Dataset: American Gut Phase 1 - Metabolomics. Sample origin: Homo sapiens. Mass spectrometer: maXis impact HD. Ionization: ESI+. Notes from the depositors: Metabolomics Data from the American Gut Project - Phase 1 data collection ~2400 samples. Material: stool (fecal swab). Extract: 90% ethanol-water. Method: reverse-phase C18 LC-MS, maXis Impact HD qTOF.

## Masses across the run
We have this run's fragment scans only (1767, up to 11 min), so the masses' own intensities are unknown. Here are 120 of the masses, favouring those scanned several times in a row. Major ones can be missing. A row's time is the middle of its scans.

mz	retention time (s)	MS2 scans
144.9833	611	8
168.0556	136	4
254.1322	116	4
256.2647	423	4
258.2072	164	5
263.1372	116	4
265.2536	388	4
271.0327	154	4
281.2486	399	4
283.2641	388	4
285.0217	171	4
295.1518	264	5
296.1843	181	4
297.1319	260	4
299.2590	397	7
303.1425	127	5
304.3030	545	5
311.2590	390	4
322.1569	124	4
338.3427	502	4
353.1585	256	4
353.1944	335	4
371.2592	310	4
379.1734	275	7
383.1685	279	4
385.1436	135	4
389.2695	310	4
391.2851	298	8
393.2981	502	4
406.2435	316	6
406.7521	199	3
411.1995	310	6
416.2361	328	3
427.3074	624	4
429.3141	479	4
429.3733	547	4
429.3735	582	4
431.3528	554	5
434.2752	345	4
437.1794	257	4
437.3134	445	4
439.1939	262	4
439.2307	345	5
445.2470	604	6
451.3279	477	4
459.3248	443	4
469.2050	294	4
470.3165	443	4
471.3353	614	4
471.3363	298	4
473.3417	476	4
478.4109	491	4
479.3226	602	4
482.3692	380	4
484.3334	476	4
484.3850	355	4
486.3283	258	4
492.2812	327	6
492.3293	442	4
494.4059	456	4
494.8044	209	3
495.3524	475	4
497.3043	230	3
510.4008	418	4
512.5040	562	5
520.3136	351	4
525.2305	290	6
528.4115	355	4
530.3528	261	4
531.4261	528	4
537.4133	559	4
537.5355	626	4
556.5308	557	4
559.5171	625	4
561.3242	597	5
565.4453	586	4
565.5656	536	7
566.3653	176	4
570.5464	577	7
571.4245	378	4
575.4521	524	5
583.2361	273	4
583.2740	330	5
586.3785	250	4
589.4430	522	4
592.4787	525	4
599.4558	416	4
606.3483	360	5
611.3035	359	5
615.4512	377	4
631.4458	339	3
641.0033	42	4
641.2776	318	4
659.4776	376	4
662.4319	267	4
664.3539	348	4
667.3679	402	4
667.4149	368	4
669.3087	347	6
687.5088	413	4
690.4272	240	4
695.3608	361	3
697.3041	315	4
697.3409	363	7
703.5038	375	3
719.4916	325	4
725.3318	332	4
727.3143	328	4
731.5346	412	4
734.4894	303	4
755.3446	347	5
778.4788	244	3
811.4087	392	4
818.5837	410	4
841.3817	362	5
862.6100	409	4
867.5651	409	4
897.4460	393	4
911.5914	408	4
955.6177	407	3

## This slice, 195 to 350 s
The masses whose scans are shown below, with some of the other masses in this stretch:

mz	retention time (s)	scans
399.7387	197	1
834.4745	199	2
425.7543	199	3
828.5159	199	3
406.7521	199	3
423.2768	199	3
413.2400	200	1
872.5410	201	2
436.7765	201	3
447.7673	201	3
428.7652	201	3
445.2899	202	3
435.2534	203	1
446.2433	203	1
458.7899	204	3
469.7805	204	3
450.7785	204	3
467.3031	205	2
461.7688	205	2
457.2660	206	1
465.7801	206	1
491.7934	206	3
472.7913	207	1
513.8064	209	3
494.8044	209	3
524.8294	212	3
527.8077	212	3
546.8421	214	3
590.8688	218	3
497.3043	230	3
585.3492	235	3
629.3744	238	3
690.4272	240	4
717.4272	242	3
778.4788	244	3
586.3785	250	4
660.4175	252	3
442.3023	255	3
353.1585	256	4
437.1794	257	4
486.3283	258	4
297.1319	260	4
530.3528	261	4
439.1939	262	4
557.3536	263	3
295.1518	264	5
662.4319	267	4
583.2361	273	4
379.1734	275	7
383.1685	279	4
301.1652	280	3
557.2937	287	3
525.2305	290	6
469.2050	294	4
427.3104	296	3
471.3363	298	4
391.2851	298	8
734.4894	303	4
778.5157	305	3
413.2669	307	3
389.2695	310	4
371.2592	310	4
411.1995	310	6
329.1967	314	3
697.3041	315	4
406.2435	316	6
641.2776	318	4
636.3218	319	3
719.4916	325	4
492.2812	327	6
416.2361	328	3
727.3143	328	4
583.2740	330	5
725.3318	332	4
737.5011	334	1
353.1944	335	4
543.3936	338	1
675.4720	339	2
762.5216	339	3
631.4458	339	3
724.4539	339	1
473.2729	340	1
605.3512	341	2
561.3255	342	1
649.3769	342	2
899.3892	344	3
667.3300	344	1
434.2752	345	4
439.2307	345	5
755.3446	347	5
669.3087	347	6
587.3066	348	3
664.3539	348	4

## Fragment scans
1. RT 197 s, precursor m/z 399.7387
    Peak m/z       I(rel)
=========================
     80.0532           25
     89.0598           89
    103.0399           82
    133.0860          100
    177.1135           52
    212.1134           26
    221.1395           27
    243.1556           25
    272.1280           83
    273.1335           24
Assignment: Small ions: 89.0598 C4H9O2+.

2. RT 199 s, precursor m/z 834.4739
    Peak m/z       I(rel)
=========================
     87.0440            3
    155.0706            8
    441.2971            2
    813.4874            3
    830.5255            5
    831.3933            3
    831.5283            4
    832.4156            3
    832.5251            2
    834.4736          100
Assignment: Small ions: 155.0706 C8H11O3+, 87.0440 C4H7O2+.

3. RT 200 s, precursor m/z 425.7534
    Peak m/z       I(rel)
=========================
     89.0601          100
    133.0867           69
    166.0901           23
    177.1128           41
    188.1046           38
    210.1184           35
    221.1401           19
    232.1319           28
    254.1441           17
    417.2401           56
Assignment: Small ions: 89.0601 C4H9O2+.

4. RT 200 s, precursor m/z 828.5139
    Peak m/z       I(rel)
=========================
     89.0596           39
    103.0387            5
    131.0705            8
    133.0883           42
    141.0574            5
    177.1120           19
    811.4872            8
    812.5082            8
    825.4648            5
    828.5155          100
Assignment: Ion formula probably C36H78NO19+. Confidence 0.75.
Assigned peaks:
  828.5155 precursor
  811.4872 C36H75O19+
  131.0705 C6H11O3+
  103.0387 C4H7O3+
  89.0596 C4H9O2+

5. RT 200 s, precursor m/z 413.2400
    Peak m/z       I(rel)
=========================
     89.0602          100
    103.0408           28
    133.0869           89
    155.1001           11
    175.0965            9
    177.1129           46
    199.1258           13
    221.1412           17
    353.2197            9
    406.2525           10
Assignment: Likely magnesium adduct ion: MgC15H39N3O6S+. Confidence 0.61.

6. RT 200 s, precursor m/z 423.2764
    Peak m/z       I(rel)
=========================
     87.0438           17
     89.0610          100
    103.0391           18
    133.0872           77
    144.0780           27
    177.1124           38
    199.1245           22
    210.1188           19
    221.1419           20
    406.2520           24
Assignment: Small ions: 103.0391 C4H7O3+, 87.0438 C4H7O2+.

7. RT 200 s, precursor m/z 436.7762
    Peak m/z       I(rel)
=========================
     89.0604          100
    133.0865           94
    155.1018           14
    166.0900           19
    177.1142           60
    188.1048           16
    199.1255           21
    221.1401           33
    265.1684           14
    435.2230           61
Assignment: Small ions: 89.0604 C4H9O2+.

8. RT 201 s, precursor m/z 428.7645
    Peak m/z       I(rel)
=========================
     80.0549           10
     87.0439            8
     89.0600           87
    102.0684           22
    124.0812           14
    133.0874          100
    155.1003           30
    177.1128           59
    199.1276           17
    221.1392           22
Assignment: Small ions: 89.0600 C4H9O2+, 87.0439 C4H7O2+.

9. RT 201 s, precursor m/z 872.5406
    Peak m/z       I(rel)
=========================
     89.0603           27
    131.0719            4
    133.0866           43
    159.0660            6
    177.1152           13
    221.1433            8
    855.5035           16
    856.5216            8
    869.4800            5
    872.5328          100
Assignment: Small ions: 89.0603 C4H9O2+.

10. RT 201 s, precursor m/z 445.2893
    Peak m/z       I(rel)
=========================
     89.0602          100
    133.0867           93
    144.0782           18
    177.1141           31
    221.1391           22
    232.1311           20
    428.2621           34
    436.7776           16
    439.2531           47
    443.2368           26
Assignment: Precursor loses NH3 to 428.2621. Small ions: 89.0602 C4H9O2+.

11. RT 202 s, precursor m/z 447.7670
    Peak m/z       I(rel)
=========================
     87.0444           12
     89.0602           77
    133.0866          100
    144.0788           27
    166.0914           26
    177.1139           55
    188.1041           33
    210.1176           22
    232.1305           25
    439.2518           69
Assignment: Small ions: 89.0602 C4H9O2+, 87.0444 C4H7O2+.

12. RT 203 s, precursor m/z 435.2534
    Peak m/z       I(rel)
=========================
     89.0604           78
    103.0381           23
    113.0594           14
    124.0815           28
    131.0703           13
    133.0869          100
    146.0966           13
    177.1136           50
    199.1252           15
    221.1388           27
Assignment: Small ions: 146.0966 C10H12N+, 131.0703 C6H11O3+, 103.0381 C4H7O3+, 89.0604 C4H9O2+.

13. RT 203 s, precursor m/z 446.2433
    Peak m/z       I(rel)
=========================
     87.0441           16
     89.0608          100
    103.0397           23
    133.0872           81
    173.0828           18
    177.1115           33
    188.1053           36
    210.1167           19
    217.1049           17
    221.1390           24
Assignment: Likely magnesium adduct ion: MgC14H38N4O10+. Confidence 0.69.

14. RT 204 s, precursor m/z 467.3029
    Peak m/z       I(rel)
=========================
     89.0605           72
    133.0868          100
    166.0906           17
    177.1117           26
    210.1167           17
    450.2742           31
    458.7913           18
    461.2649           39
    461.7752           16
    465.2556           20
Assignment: Ion formula probably C26H43O7+. A better scan would help confirm this.

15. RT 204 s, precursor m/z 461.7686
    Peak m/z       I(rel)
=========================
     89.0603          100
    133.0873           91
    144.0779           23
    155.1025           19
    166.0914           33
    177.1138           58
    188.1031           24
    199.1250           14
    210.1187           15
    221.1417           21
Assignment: Small ions: 89.0603 C4H9O2+.

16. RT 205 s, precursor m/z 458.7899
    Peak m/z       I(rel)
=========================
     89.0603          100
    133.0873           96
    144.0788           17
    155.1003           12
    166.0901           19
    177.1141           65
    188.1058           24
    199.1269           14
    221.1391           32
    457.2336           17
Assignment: Small ions: 89.0603 C4H9O2+.

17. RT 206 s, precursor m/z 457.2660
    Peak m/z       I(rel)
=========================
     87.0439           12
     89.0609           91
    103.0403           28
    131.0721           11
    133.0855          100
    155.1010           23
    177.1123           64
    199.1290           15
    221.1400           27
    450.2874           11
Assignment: The ion is C20H41O11+. A better scan would help confirm this.

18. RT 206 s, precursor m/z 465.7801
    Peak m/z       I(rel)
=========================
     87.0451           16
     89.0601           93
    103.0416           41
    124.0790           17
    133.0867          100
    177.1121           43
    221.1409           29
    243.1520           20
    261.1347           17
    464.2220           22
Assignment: Small ions: 89.0601 C4H9O2+.

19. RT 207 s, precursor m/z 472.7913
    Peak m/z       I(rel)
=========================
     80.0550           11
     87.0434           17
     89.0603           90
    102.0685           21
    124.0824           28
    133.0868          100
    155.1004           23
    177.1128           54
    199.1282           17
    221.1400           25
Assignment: Small ions: 89.0603 C4H9O2+, 87.0434 C4H7O2+.

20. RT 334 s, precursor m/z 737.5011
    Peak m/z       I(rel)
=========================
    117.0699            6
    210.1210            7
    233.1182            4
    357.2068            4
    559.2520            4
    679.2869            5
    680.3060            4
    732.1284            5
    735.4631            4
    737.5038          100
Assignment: The ion is C36H74NaO13+. Another ion of the same compound would help confirm this.

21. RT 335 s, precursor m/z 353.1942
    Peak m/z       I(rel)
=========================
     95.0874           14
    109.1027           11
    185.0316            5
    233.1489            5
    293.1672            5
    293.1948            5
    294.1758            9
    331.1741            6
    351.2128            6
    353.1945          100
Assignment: The ion is C17H30NaO6+. A better scan would help confirm this.

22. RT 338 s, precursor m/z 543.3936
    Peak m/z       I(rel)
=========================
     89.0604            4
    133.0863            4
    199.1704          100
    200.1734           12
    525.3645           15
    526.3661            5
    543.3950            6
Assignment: Ion formula probably C36H51N2O2+. Another ion of the same compound would help confirm this.

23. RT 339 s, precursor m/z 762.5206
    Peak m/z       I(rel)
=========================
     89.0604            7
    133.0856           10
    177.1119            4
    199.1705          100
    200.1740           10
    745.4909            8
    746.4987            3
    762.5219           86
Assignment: The ion is C36H76NO15+.

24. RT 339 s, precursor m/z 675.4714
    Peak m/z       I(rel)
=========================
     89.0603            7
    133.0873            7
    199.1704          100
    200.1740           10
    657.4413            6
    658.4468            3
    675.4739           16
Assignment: Ion formula probably C32H68NO13+. What was isolated is the M+1 isotope of that ion.

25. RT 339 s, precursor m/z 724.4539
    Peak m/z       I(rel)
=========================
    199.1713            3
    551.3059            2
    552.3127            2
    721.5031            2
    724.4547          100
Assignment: Ion formula probably C34H68NaO14+. What was isolated is the M+1 isotope of that ion.

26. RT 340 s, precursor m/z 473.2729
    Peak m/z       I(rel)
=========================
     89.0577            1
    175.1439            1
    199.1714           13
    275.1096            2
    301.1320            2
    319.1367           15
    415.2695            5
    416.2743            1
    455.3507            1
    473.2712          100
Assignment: [M+Na]+ of C22H42O9; best candidate, uncertain: CCCCCCCCCC(=O)OCCOCCOCCOCCOCCOCC(=O)O. A better scan would help confirm this. Confidence 0.63.
Chance of each structure for C22H42O9 [M+Na]+:
  CCCCCCCCCC(=O)OCCOCCOCCOCCOCCOCC(=O)O, p=63%
  something else, p=37%
Assigned peaks:
  473.2712 precursor
  415.2695 C22H39O7+
  275.1096 C10H20NaO7+

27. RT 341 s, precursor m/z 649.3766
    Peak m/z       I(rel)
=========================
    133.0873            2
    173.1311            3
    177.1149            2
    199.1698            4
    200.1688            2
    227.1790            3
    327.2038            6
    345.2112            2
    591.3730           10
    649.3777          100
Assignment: Ion formula probably C30H58NaO13+. A better scan would help confirm this.

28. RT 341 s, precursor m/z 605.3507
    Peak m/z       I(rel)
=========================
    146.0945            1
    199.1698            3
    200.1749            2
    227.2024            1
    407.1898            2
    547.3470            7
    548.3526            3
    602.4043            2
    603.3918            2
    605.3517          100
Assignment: [M+Na]+ of C28H54O12; best candidate, uncertain: CCCCCCCCCC(=O)OCCOCCOCCOCCOCCOCCOCCOCCOCC(=O)O. A better scan would help confirm this. Confidence 0.66.
Chance of each structure for C28H54O12 [M+Na]+:
  CCCCCCCCCC(=O)OCCOCCOCCOCCOCCOCCOCCOCCOCC(=O)O, p=66%
  something else, p=34%
Assigned peaks:
  605.3517 precursor
  199.1698 C12H23O2+

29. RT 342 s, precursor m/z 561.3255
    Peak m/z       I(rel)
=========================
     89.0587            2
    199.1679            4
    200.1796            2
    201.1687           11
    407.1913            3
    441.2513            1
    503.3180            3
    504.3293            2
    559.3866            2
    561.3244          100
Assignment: The ion is C26H50NaO11+. A better scan would help confirm this.

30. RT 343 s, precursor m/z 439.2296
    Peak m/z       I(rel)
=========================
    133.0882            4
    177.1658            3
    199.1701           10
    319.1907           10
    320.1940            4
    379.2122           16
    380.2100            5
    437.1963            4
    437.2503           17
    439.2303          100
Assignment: Ion formula probably C21H36NaO8+. A better scan would help confirm this. Confidence 0.82.
Assigned peaks:
  439.2303 precursor
  379.2122 C21H31O6+
  319.1907 C19H27O4+
  199.1701 C12H23O2+

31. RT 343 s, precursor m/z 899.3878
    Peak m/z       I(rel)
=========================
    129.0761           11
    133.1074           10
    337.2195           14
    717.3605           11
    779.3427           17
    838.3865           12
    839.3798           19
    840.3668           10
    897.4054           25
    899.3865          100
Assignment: Ion formula probably C41H64NaO20+. A better scan would help confirm this.

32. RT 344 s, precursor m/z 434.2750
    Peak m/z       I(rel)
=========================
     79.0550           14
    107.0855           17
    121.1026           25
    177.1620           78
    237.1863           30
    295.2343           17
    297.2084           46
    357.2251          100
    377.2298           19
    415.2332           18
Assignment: Ion formula probably C21H40NO8+.

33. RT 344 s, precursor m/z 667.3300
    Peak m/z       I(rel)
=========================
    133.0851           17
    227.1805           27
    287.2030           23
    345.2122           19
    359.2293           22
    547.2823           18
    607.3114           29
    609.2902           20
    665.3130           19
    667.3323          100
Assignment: Ion formula probably C32H52NaO13+. A better scan would help confirm this.

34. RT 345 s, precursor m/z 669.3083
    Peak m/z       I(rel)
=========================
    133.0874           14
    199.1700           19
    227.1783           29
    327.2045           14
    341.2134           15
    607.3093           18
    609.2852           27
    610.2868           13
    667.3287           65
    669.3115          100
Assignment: Ion formula probably C31H50NaO14+. A better scan would help confirm this.

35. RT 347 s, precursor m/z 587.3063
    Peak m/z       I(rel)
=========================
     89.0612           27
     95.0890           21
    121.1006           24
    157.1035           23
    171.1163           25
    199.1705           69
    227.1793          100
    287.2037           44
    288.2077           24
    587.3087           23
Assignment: Ion formula probably C29H47O12+. A better scan would help confirm this.

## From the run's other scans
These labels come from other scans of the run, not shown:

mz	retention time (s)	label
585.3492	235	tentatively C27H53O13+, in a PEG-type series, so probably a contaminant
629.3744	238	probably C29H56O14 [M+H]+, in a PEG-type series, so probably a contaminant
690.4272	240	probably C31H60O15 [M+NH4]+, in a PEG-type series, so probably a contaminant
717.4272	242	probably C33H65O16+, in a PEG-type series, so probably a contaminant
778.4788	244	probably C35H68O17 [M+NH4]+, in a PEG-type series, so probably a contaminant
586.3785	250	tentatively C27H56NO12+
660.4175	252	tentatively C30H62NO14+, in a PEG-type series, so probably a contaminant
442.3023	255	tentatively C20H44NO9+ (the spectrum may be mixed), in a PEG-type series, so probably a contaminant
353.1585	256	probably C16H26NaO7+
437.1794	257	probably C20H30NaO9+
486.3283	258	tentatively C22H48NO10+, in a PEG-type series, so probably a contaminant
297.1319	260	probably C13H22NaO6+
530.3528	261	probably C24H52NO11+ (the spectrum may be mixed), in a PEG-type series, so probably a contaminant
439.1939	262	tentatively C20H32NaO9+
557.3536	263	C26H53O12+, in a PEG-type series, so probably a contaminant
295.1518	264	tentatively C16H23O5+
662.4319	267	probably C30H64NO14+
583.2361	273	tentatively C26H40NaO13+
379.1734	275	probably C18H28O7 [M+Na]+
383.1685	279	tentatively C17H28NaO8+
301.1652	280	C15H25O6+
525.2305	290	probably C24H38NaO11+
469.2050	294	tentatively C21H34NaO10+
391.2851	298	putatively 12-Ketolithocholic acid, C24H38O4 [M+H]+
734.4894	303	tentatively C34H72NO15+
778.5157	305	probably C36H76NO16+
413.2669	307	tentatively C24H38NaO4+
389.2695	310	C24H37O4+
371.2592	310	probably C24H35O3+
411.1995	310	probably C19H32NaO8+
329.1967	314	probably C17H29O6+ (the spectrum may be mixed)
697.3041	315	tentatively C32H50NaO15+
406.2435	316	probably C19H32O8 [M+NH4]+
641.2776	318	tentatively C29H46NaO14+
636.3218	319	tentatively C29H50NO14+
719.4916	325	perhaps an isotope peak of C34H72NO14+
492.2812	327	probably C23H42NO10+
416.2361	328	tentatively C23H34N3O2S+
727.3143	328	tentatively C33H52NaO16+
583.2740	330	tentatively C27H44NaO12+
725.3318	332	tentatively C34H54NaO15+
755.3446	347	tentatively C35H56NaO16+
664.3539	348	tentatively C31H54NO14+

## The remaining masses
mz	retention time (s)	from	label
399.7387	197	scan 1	not assigned
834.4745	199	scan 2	not assigned
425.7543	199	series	probably a PEG-type polymer or detergent, in a series with steps of C2H4O
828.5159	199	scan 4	tentatively C36H78NO19+
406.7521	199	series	probably a PEG-type polymer or detergent, in a series with steps of C2H4O
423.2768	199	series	probably a PEG-type polymer or detergent, in a series with steps of C2H4O
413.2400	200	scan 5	probably a magnesium adduct ion, in a PEG-type series, so probably a contaminant
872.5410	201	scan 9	not assigned
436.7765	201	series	probably a PEG-type polymer or detergent, in a series with steps of C2H4O
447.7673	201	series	probably a PEG-type polymer or detergent, in a series with steps of C2H4O
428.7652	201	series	probably a PEG-type polymer or detergent, in a series with steps of C2H4O
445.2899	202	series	probably a PEG-type polymer or detergent, in a series with steps of C2H4O
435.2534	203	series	probably a PEG-type polymer or detergent, in a series with steps of C2H4O
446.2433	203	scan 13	probably a magnesium adduct ion
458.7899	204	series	probably a PEG-type polymer or detergent, in a series with steps of C2H4O
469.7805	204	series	probably a PEG-type polymer or detergent, in a series with steps of C2H4O
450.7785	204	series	probably a PEG-type polymer or detergent, in a series with steps of C2H4O
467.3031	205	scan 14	tentatively C26H43O7+, in a PEG-type series, so probably a contaminant
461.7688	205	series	probably a PEG-type polymer or detergent, in a series with steps of C2H4O
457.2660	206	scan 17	probably C20H41O11+, in a PEG-type series, so probably a contaminant
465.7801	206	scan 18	not assigned
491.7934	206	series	probably a PEG-type polymer or detergent, in a series with steps of C2H4O
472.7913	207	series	probably a PEG-type polymer or detergent, in a series with steps of C2H4O
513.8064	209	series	probably a PEG-type polymer or detergent, in a series with steps of C2H4O
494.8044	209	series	probably a PEG-type polymer or detergent, in a series with steps of C2H4O
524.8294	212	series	probably a PEG-type polymer or detergent, in a series with steps of C2H4O
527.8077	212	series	probably a PEG-type polymer or detergent, in a series with steps of C2H4O
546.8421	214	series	probably a PEG-type polymer or detergent, in a series with steps of C2H4O
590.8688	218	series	probably a PEG-type polymer or detergent, in a series with steps of C2H4O
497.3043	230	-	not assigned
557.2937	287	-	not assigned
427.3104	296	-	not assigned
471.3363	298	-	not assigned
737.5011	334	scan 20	probably C36H74NaO13+
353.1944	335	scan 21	probably C17H30NaO6+
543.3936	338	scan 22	tentatively C36H51N2O2+
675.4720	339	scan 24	perhaps an isotope peak of C32H68NO13+
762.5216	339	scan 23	probably C36H76NO15+
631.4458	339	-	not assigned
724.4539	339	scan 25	perhaps an isotope peak of C34H68NaO14+
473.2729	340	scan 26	tentatively CCCCCCCCCC(=O)OCCOCCOCCOCCOCCOCC(=O)O, C22H42O9 [M+Na]+, usually a lab contaminant
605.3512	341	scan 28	tentatively CCCCCCCCCC(=O)OCCOCCOCCOCCOCCOCCOCCOCCOCC(=O)O, C28H54O12 [M+Na]+, usually a lab contaminant
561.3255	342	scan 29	probably C26H50NaO11+, in a PEG-type series, so probably a contaminant
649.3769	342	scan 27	tentatively C30H58NaO13+, in a PEG-type series, so probably a contaminant
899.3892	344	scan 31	tentatively C41H64NaO20+
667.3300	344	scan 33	tentatively C32H52NaO13+
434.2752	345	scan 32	tentatively C21H40NO8+
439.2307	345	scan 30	tentatively C21H36NaO8+
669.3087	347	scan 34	tentatively C31H50NaO14+
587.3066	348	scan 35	tentatively C29H47O12+